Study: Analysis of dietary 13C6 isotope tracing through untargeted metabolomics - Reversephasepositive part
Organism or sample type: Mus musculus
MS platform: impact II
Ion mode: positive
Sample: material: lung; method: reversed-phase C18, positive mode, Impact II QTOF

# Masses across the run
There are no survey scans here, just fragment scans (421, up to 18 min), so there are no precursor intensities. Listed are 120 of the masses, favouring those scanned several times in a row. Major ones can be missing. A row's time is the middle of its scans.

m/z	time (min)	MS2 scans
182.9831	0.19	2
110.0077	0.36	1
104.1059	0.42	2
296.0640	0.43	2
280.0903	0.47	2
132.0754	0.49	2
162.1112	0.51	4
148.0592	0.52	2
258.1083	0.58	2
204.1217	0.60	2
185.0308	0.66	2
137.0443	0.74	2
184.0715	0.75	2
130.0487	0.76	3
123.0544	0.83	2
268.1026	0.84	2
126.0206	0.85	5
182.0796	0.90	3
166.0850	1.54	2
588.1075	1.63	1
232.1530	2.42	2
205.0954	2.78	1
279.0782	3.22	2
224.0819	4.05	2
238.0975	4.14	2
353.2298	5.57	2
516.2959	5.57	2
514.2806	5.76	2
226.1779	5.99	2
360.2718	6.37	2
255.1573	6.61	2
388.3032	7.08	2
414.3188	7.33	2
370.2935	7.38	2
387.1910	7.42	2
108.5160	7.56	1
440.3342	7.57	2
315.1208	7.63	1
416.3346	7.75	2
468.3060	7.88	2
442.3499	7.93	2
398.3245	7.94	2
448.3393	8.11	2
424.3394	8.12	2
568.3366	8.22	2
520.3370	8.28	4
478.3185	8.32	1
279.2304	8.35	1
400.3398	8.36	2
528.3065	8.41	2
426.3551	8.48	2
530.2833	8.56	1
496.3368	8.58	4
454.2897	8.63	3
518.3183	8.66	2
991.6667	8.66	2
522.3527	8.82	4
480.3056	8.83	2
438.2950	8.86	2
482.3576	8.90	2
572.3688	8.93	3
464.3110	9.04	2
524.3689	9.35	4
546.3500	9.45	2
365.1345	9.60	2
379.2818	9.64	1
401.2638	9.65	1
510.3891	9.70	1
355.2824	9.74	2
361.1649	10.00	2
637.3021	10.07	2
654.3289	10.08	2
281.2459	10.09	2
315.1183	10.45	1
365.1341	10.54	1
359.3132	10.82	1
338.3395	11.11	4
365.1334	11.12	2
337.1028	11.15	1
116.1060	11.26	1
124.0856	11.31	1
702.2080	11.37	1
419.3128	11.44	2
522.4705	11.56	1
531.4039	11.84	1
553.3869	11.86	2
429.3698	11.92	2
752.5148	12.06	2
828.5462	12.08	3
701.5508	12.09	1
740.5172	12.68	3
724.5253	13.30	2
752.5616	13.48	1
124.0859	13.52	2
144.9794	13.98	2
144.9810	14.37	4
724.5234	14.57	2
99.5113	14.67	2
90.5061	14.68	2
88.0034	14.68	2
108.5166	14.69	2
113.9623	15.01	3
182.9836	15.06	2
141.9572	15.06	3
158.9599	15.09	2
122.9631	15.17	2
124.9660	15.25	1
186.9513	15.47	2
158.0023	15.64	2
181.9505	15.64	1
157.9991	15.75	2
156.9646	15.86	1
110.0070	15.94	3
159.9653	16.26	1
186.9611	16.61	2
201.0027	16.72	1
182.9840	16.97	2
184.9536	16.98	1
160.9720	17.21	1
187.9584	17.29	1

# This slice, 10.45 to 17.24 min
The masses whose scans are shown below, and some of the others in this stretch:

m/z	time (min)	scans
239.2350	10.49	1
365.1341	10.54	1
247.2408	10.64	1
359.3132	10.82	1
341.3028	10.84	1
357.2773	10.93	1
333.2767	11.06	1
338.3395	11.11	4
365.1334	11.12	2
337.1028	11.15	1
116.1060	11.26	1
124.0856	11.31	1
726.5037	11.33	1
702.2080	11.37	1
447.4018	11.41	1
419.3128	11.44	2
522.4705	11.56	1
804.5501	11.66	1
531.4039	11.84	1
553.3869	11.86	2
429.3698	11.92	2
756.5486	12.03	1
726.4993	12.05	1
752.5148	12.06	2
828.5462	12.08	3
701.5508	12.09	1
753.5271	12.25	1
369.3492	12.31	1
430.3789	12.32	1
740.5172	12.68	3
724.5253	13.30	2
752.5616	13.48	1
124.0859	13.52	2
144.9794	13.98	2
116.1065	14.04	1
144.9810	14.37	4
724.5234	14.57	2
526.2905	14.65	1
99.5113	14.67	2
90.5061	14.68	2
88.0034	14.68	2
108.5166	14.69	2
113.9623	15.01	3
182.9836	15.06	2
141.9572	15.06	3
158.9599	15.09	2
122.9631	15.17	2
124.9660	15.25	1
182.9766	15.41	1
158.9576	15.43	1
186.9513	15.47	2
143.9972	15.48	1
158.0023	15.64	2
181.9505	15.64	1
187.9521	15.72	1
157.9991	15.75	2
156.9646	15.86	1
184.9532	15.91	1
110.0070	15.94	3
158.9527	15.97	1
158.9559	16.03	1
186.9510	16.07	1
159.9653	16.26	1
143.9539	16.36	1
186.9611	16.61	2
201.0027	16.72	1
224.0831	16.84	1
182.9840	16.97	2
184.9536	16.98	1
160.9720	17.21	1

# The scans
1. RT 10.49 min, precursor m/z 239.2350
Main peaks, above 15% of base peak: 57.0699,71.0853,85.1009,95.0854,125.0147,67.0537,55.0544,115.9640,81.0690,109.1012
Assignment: Ion formula C16H31O+; adduct and structure open. (p = 1.00).
Peak assignments:
- 109.1012: C8H13+
- 95.0854: C7H11+
- 85.1009: C6H13+
- 81.0690: C6H9+
- 71.0853: C5H11+
- 67.0537: C5H7+
- 57.0699: C4H9+
- 55.0544: C4H7+

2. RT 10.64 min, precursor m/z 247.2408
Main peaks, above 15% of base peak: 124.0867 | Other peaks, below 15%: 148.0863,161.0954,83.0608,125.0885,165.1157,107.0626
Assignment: No confident formula. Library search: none.

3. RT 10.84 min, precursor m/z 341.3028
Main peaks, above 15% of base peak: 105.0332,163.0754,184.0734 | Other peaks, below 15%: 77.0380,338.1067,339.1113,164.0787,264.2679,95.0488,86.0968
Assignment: Ion formula C21H41O3+; adduct and structure open. Another ion of the same compound would help confirm this.

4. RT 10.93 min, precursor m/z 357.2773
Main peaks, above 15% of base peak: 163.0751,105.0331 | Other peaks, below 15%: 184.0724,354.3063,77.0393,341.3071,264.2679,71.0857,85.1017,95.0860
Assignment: Best ion formula, uncertain: C24H37O2+. (p = 0.50).
Peak assignments:
- 163.0751: C10H11O2+
- 105.0331: C7H5O+
- 95.0860: C7H11+
- 85.1017: C6H13+
- 77.0393: C6H5+
- 71.0857: C5H11+

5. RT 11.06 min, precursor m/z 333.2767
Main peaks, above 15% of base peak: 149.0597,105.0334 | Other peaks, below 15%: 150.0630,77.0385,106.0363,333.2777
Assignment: Ion C22H37O2+; neutral C22H36O2, RDBE 5; structure open.
Peak assignments:
- 333.2777: C22H37O2+ (precursor)
- 149.0597: C9H9O2+
- 105.0334: C7H5O+
- 77.0385: C6H5+

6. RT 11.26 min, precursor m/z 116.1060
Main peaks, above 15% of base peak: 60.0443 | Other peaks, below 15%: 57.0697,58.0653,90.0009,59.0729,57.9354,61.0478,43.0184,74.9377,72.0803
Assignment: Ion formula C6H14NO+; adduct and structure open. (p = 1.00).
Peak assignments:
- 60.0443: C2H6NO+ (C4H8 lost)
- 58.0653: C3H8N+ (C3H6O lost)
- 57.0697: C4H9+ (C2H5NO lost)

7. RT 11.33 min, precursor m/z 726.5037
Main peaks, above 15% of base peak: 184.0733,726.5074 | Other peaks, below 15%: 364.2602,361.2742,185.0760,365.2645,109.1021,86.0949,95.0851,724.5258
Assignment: C40H73NO8P+; most likely C40H72NO8P as [M+H]+. No structure assigned. (p = 0.91). Class: Glycerophospholipids.
Peak assignments:
- 726.5074: C40H73NO8P+ (precursor)
- 364.2602: C18H39NO4P+
- 361.2742: C23H37O3+
- 184.0733: C5H15NO4P+

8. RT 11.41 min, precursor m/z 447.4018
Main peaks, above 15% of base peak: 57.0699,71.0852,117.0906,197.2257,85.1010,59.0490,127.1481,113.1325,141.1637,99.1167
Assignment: C26H55O5+; most likely C26H54O5 as [M+H]+. No structure assigned. (p = 0.91).
Peak assignments:
- 197.2257: C14H29+
- 141.1637: C10H21+
- 127.1481: C9H19+
- 117.0906: C6H13O2+
- 113.1325: C8H17+
- 99.1167: C7H15+
- 85.1010: C6H13+
- 71.0852: C5H11+
- 59.0490: C3H7O+
- 57.0699: C4H9+
Candidates for C26H54O5 [M+H]+, with the chance of each:
- CCCCCCCCCCCCCCOCC(C)OCC(C)OCC(C)OCC(C)O (in silico) 16%
- 2-[2-[2-(2-octadecoxyethoxy)ethoxy]ethoxy]ethanol, CCCCCCCCCCCCCCCCCCOCCOCCOCCOCCO 5%
- something else 79%

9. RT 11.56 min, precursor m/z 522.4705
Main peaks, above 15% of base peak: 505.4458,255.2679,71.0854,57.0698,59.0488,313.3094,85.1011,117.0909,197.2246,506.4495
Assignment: Precursor loses NH3 to 505.4458. Ranked ion formulas (unconfirmed): C33H61N3Na+, score 0.73. If right, neutral C33H61N3, [M+Na]+. Assuming C33H61N3Na+: fragments: 505.4458 C33H58N2Na+, 85.1011 C6H13+, 71.0854 C5H11+, 57.0698 C4H9+. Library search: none.

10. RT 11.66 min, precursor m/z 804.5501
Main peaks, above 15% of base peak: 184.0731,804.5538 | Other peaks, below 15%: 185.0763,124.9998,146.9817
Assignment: [M+H]+ of PC 38:7, C46H78NO8P. (p = 1.00).
Peak assignments:
- 804.5538: C46H79NO8P+ (precursor)
- 184.0731: C5H15NO4P+

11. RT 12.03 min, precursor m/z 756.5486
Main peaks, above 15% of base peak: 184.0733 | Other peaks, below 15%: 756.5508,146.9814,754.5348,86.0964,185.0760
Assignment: C42H79NO8P+; most likely C42H78NO8P as [M+H]+. No structure assigned. (p = 0.97).
Peak assignments:
- 756.5508: C42H79NO8P+ (precursor)
- 184.0733: C5H15NO4P+
- 86.0964: C5H12N+

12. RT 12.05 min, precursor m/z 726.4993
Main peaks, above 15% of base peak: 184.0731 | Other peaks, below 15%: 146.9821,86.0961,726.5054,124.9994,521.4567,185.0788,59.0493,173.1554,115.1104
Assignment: Probably PC 32:4, C40H72NO8P, as [M+H]+. (p = 0.73).
Peak assignments:
- 726.5054: C40H73NO8P+ (precursor)
- 184.0731: C5H15NO4P+
- 86.0961: C5H12N+

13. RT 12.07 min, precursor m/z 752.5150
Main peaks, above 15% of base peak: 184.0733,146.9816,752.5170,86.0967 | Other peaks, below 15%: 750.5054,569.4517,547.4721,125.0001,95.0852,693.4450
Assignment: Best ion formula, uncertain: C40H76NNaO8P+. (p = 0.89).
Peak assignments:
- 752.5170: C40H76NNaO8P+ (precursor)
- 693.4450: C37H67NaO8P+ (C3H9N lost)
- 146.9816: C2H5NaO4P+
- 95.0852: C7H11+
- 86.0967: C5H12N+

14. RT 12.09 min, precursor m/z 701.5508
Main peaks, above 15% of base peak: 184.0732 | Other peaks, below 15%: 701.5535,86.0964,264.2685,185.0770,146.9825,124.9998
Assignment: C39H78N2O6P+; most likely C39H77N2O6P as [M+H]+. No structure assigned. (p = 0.99). Class: Sphingolipids.
Peak assignments:
- 701.5535: C39H78N2O6P+ (precursor)
- 264.2685: C18H34N+
- 184.0732: C5H15NO4P+
- 86.0964: C5H12N+

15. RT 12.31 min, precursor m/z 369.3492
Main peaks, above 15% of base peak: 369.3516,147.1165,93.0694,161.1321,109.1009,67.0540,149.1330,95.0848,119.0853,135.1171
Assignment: Ion formula C27H45+; adduct and structure open. (p = 1.00).
Peak assignments:
- 369.3516: C27H45+ (precursor)
- 161.1321: C12H17+
- 149.1330: C11H17+
- 147.1165: C11H15+
- 135.1171: C10H15+
- 119.0853: C9H11+
- 109.1009: C8H13+
- 95.0848: C7H11+
- 93.0694: C7H9+
- 67.0540: C5H7+

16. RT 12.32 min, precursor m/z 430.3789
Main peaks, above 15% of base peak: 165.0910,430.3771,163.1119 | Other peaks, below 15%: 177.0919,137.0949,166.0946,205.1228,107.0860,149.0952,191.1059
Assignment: Fragments with one fitting formula: 163.1119 C11H15O+, 107.0860 C8H11+. No confident formula. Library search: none.

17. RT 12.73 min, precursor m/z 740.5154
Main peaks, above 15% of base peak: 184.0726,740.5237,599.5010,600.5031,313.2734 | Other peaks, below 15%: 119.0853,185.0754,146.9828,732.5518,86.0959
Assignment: Ion formula C41H75NO8P+; adduct and structure open. (p = 1.00).
Peak assignments:
- 740.5237: C41H75NO8P+ (precursor)
- 599.5010: C39H67O4+
- 313.2734: C19H37O3+
- 184.0726: C5H15NO4P+
- 119.0853: C9H11+
- 86.0959: C5H12N+

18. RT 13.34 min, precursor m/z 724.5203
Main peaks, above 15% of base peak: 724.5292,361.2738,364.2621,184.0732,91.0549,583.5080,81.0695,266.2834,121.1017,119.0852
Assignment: Ion formula C41H75NO7P+; adduct and structure open. (p = 0.97).
Peak assignments:
- 724.5292: C41H75NO7P+ (precursor)
- 583.5080: C39H67O3+
- 361.2738: C23H37O3+
- 266.2834: C18H36N+
- 184.0732: C5H15NO4P+
- 121.1017: C9H13+
- 119.0852: C9H11+
- 91.0549: C7H7+
- 81.0695: C6H9+

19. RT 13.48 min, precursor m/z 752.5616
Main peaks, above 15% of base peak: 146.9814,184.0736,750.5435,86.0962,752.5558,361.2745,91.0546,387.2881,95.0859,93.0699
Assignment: Fragments with one fitting formula: 95.0859 C7H11+, 93.0699 C7H9+, 91.0546 C7H7+, 86.0962 C5H12N+. Often a marker: 91.0546 (benzyl or tropylium); isomers are possible. No confident formula. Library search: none.

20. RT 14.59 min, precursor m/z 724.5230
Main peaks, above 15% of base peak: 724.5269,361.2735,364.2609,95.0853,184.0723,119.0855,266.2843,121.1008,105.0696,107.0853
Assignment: Ion formula C41H75NO7P+; adduct and structure open. (p = 1.00).
Peak assignments:
- 724.5269: C41H75NO7P+ (precursor)
- 364.2609: C18H39NO4P+
- 361.2735: C23H37O3+
- 266.2843: C18H36N+
- 184.0723: C5H15NO4P+
- 121.1008: C9H13+
- 119.0855: C9H11+
- 107.0853: C8H11+
- 105.0696: C8H9+
- 95.0853: C7H11+

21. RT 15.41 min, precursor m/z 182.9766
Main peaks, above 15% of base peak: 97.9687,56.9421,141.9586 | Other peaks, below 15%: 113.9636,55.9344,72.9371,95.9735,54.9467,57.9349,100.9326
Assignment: Reads as inorganic or metal-containing ion. (p = 0.80)

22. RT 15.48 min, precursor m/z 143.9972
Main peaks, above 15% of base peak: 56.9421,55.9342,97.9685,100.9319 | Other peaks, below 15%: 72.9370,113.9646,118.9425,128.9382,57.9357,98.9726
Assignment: Reads as inorganic or metal-containing ion. (p = 0.65)

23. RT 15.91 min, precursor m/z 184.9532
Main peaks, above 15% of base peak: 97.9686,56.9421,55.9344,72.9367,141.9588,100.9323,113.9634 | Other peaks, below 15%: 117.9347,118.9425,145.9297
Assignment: Reads as inorganic or metal-containing ion. (p = 0.80)

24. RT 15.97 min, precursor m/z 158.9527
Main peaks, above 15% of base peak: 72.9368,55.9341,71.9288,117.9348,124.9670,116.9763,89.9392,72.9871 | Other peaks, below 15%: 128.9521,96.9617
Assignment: Reads as inorganic or metal-containing ion. (p = 0.80)

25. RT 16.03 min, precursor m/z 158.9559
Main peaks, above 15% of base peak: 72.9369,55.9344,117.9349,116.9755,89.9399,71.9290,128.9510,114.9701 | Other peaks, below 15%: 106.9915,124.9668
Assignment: Reads as inorganic or metal-containing ion. (p = 0.80)

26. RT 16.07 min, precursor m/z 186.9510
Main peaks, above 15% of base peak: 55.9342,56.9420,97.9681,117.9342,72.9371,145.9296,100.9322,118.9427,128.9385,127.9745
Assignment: Reads as inorganic or metal-containing ion. (p = 0.80)

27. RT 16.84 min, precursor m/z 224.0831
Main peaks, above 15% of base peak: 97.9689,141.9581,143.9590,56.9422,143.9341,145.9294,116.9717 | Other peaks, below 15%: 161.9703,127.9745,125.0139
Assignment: Reads as iron adduct ion (FeC9H18N3+). (p = 0.89)

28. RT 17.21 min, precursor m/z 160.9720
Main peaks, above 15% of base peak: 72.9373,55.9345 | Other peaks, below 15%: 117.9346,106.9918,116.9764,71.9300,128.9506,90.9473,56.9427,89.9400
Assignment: Reads as inorganic or metal-containing ion. (p = 0.80)

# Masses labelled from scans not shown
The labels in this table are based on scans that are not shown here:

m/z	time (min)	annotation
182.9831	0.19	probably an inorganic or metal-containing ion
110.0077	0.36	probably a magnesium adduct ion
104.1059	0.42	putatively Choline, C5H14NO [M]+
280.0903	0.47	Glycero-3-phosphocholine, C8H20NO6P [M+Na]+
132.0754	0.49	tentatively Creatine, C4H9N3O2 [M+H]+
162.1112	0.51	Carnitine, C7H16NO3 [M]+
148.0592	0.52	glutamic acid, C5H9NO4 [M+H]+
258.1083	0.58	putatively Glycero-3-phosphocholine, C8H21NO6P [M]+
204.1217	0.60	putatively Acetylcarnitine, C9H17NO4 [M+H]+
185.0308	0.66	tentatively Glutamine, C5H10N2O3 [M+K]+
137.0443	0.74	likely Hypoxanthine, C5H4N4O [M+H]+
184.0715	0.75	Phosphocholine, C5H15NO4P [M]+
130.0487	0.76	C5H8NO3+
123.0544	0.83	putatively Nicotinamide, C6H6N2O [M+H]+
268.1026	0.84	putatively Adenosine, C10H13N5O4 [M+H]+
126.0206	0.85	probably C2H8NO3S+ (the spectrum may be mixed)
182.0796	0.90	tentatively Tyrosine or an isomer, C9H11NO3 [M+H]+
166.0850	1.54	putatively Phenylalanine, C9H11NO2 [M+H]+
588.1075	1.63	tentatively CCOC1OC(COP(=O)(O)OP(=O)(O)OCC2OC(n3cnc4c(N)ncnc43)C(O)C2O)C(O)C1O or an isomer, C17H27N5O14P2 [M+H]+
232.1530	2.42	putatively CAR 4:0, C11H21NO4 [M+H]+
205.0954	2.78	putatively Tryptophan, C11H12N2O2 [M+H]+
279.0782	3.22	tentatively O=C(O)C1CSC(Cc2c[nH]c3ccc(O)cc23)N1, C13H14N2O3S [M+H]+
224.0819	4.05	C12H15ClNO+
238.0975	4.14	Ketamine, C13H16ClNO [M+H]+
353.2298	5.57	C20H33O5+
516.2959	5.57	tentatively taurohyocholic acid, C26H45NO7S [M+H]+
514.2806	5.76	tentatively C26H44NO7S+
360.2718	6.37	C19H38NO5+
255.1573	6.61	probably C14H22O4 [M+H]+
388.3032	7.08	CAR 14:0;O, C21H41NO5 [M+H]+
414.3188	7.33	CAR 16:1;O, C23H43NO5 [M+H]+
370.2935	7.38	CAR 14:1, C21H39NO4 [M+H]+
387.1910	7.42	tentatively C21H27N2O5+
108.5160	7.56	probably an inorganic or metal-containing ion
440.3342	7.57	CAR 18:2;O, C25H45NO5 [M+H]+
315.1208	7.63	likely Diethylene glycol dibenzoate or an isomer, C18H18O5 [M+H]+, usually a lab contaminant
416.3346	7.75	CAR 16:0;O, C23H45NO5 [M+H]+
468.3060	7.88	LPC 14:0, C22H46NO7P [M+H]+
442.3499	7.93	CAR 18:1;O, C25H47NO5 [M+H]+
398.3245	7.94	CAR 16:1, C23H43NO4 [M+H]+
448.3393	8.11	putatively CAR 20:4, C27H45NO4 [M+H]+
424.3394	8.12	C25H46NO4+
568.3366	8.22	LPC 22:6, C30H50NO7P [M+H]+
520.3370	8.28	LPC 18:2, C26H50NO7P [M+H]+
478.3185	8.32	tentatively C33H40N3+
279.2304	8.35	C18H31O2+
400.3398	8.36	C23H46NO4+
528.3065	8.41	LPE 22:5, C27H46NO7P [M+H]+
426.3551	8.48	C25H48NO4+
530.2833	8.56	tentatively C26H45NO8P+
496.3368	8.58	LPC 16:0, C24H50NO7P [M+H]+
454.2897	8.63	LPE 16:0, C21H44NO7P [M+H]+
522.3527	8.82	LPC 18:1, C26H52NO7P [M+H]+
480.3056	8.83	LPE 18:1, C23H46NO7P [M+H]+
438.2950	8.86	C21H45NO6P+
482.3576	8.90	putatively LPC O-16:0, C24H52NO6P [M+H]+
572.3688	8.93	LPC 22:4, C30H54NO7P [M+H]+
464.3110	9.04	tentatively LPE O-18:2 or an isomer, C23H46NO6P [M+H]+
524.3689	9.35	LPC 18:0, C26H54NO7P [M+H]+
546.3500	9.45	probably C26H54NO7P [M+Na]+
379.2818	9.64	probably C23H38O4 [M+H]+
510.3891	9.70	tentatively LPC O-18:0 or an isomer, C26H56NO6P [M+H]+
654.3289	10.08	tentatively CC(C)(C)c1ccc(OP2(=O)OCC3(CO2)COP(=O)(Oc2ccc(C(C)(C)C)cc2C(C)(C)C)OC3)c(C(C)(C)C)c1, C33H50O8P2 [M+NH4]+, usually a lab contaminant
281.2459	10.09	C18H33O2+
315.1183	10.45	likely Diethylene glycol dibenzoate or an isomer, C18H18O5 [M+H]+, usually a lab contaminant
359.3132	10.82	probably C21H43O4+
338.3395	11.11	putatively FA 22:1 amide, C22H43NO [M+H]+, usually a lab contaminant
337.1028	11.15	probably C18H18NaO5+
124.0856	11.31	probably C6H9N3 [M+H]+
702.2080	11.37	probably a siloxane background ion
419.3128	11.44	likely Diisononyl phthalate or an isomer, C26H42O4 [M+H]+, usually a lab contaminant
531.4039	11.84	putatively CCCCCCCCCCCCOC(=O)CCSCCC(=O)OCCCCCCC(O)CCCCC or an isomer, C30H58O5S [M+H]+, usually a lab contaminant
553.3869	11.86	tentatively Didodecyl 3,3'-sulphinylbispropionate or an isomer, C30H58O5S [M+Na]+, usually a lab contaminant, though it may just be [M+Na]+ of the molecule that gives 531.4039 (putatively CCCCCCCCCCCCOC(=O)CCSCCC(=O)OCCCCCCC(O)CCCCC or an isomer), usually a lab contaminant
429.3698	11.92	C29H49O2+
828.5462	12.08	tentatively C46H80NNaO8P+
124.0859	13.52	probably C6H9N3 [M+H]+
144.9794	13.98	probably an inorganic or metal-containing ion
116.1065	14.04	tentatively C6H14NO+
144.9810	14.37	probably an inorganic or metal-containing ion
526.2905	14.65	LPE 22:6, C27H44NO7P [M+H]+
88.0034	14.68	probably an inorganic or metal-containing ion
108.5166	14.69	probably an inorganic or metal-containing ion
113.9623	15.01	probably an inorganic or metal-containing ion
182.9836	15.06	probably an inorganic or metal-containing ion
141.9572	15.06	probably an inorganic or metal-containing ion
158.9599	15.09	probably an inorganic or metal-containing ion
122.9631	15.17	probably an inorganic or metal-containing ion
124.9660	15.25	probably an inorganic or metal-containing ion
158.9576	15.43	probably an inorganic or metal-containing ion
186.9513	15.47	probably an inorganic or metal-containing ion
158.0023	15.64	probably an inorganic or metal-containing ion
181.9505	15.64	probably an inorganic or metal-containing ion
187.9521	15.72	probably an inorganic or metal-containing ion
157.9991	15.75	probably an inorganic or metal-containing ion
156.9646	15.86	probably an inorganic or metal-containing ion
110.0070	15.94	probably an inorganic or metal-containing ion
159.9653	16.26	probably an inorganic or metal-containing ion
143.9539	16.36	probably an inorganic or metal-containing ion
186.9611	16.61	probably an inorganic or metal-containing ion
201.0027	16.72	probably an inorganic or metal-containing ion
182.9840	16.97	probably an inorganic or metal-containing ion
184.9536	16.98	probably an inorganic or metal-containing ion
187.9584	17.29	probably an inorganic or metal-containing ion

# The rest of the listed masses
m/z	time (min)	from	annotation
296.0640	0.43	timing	probably [M+K]+ of the molecule that gives 280.0903 (Glycero-3-phosphocholine)
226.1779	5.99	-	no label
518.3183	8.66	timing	probably [M+Na]+ of the molecule that gives 496.3368 (LPC 16:0)
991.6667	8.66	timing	probably [2M+H]+ of the molecule that gives 496.3368 (LPC 16:0)
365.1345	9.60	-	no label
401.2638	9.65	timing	probably [M+Na]+ of the molecule that gives 379.2818 (C23H38O4)
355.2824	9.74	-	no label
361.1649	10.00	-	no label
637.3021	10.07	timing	probably [M+H]+ of the molecule that gives 654.3289 (C33H50O8P2), usually a lab contaminant
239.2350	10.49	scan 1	C16H31O+
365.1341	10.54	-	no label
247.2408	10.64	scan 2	no label
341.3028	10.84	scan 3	probably C21H41O3+
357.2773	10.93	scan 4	tentatively C24H37O2+
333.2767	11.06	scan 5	C22H37O2+
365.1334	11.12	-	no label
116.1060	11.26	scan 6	C6H14NO+
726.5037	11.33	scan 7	probably C40H72NO8P [M+H]+
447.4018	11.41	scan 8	probably C26H54O5 [M+H]+
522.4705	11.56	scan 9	no label
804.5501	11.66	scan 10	PC 38:7, C46H78NO8P [M+H]+
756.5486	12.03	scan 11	probably C42H78NO8P [M+H]+
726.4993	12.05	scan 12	likely PC 32:4, C40H72NO8P [M+H]+
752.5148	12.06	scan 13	tentatively C40H76NNaO8P+
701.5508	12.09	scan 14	probably C39H77N2O6P [M+H]+
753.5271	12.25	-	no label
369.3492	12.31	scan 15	C27H45+
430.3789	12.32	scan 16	no label
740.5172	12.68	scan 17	C41H75NO8P+
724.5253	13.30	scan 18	C41H75NO7P+
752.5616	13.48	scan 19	no label
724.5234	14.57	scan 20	C41H75NO7P+
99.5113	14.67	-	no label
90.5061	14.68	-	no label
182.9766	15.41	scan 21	probably an inorganic or metal-containing ion
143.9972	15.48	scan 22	probably an inorganic or metal-containing ion
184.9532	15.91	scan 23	probably an inorganic or metal-containing ion
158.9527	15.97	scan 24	probably an inorganic or metal-containing ion
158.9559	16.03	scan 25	probably an inorganic or metal-containing ion
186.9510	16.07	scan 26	probably an inorganic or metal-containing ion
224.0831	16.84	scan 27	probably an iron adduct ion
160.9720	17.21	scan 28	probably an inorganic or metal-containing ion

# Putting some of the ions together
- At 0.47 min, 2 masses probably come from one molecule, Glycero-3-phosphocholine (C8H20NO6P): 280.0903 [M+Na]+ and 296.0640 [M+K]+.
- At 8.58 min, 3 masses probably come from one molecule, LPC 16:0 (C24H50NO7P): 496.3368 [M+H]+, 518.3183 [M+Na]+ and 991.6667 [2M+H]+.
- At 9.64 min, 2 masses probably come from one molecule, C23H38O4: 379.2818 [M+H]+ and 401.2638 [M+Na]+.
- At 10.08 min, 2 masses probably come from one molecule, tentatively CC(C)(C)c1ccc(OP2(=O)OCC3(CO2)COP(=O)(Oc2ccc(C(C)(C)C)cc2C(C)(C)C)OC3)c(C(C)(C)C)c1 (C33H50O8P2), usually a lab contaminant: 654.3289 [M+NH4]+ and 637.3021 [M+H]+.